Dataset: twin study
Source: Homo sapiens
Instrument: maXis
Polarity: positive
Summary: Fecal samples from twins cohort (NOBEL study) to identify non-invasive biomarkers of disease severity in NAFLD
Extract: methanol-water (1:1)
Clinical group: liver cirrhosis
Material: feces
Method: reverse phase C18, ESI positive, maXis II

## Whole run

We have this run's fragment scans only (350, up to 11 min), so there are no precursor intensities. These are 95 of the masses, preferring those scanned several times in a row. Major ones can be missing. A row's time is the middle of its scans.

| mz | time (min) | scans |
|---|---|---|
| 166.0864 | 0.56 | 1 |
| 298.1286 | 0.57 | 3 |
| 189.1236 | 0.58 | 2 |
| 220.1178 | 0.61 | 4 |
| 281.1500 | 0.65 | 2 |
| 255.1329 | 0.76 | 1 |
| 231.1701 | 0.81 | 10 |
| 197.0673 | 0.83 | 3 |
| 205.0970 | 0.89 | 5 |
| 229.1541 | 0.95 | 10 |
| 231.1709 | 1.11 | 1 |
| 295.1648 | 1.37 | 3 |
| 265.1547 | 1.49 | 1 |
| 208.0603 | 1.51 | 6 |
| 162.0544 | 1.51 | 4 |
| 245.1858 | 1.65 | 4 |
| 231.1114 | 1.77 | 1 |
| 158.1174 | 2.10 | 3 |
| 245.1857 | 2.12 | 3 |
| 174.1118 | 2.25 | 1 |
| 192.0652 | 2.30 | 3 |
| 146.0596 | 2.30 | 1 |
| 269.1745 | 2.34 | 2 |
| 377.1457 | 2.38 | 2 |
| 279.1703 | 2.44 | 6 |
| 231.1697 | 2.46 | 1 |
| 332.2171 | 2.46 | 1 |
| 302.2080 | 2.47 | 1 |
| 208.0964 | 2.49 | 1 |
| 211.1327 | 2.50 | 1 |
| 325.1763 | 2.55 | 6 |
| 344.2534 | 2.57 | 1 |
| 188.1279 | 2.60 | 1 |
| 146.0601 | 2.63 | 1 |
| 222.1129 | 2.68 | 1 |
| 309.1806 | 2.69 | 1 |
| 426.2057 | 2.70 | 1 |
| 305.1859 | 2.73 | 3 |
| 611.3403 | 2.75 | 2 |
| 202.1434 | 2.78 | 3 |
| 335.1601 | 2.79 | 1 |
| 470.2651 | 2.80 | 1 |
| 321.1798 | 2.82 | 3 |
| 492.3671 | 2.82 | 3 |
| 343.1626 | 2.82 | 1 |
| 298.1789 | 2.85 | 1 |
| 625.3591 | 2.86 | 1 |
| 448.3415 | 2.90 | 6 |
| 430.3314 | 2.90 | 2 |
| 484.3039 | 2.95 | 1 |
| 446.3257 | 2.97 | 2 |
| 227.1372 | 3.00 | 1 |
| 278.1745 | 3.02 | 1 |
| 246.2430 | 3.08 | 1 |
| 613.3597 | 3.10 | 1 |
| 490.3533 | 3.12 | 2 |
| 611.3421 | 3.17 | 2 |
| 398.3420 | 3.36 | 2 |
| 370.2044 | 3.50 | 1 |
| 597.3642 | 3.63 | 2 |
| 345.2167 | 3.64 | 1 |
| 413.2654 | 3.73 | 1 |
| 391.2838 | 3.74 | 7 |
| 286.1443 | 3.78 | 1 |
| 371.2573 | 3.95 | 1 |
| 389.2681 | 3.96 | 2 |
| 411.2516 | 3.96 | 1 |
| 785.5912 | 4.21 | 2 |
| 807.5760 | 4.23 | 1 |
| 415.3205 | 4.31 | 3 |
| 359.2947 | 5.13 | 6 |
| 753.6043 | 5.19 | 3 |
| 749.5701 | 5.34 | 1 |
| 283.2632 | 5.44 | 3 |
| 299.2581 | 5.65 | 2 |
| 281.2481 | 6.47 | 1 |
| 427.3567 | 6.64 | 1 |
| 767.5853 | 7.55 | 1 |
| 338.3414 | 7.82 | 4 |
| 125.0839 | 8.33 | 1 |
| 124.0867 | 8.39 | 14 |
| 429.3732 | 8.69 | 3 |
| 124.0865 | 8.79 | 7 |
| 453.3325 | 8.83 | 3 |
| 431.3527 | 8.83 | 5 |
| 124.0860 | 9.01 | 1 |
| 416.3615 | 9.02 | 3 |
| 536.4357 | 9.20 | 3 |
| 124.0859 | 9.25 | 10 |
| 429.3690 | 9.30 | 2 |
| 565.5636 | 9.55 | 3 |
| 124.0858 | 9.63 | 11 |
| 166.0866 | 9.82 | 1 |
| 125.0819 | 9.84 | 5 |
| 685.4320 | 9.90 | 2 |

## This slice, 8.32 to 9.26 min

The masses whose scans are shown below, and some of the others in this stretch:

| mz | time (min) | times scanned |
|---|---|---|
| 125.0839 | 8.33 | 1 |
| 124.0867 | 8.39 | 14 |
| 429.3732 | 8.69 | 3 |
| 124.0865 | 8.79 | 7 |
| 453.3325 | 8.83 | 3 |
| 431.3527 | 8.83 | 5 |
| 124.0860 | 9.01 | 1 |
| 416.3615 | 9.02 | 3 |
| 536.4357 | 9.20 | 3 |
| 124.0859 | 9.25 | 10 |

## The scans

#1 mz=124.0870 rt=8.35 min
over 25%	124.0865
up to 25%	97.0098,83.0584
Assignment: Composition C6H10N3+; not identified further. This scan alone may not settle the call.

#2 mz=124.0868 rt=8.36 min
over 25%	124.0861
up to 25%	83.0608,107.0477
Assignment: Tentative composition C6H10N3+. This scan alone may not settle the call. Estimated probability 0.89.
Peak assignments: m/z 83.0608 C4H7N2+ (loss of C2H3N); m/z 124.0861 precursor

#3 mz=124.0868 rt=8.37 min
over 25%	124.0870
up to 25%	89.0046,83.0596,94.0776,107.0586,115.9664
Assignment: Composition C6H10N3+; not identified further.

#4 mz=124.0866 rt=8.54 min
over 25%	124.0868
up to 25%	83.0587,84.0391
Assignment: Composition C6H10N3+; not identified further. This scan alone may not settle the call.

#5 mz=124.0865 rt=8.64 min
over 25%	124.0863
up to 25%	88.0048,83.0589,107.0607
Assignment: Composition C6H10N3+; not identified further. This scan alone may not settle the call.

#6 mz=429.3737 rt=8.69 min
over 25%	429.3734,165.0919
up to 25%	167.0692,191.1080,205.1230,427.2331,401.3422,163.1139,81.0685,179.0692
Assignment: Composition C29H49O2+; not identified further. This scan alone may not settle the call.

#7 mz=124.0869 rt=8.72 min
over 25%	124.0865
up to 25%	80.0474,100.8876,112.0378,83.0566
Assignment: Tentative composition C6H10N3+.

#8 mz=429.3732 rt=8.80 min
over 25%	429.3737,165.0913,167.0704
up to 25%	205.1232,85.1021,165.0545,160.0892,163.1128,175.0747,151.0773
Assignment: Tentative composition C29H49O2+. This scan alone may not settle the call. Estimated probability 0.79.
Peak assignments: m/z 165.0913 C10H13O2+; m/z 175.0747 C11H11O2+; m/z 429.3737 precursor

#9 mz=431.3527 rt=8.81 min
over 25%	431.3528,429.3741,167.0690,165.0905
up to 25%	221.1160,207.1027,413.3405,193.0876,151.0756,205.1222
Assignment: Composition C28H47O3+; not identified further. This scan alone may not settle the call. Estimated probability 0.90.
Peak assignments: m/z 151.0756 C9H11O2+; m/z 165.0905 C10H13O2+; m/z 167.0690 C9H11O3+; m/z 205.1222 C13H17O2+; m/z 221.1160 C13H17O3+; m/z 413.3405 C28H45O2+ (loss of H2O); m/z 431.3528 precursor

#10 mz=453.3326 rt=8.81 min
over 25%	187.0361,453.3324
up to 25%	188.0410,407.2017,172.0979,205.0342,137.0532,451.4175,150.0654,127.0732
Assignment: Tentative composition C30H45O3+. This scan alone may not settle the call. Some main peaks are unassigned, so the spectrum may be mixed.

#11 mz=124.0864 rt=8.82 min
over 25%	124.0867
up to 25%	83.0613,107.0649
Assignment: Tentative composition C6H10N3+. This scan alone may not settle the call.

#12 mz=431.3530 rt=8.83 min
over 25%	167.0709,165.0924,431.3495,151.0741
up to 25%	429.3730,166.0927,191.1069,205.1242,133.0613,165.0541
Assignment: Composition C28H47O3+; not identified further. This scan alone may not settle the call.

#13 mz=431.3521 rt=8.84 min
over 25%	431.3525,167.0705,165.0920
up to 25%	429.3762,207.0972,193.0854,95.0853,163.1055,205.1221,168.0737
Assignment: Tentative composition C28H47O3+.

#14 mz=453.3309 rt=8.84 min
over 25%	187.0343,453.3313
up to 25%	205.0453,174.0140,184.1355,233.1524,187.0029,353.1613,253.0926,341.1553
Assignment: Tentative composition C28H46NaO3+. Another ion of the same compound would help confirm this. Some main peaks are unassigned, so the spectrum may be mixed.

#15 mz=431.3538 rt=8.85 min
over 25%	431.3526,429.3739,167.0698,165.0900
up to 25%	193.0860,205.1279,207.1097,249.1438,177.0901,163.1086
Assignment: Tentative composition C28H47O3+. This scan alone may not settle the call.

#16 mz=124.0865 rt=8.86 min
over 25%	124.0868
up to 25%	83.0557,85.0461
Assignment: Composition C6H10N3+; not identified further. This scan alone may not settle the call.

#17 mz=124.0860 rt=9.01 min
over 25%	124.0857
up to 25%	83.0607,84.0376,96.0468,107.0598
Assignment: Tentative composition C6H10N3+. Estimated probability 0.52.
Peak assignments: m/z 83.0607 C4H7N2+ (loss of C2H3N); m/z 107.0598 C6H7N2+ (loss of NH3); m/z 124.0857 precursor

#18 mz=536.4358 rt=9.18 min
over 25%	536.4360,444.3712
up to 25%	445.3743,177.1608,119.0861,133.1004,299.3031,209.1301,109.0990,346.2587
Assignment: Fragments with one fitting formula: 133.1004 C10H13+, 119.0861 C9H11+.

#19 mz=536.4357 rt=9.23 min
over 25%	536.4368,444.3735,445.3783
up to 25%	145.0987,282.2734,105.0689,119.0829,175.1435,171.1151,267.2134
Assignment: Fragments with one fitting formula: 105.0689 C8H9+.

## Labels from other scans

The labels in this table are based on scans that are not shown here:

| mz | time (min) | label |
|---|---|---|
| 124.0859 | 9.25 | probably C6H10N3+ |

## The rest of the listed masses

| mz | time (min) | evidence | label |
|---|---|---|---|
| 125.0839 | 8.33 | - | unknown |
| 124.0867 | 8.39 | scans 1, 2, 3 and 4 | probably C6H10N3+ |
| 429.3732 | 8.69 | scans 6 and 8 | probably C29H49O2+ |
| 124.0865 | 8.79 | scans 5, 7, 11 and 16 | probably C6H10N3+ |
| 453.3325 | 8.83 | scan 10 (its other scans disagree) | tentatively C30H45O3+ (the spectrum may be mixed) |
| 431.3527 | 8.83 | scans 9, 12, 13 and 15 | probably C28H47O3+ |
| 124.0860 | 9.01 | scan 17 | tentatively C6H10N3+ |
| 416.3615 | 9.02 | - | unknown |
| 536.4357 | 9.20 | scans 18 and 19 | unknown |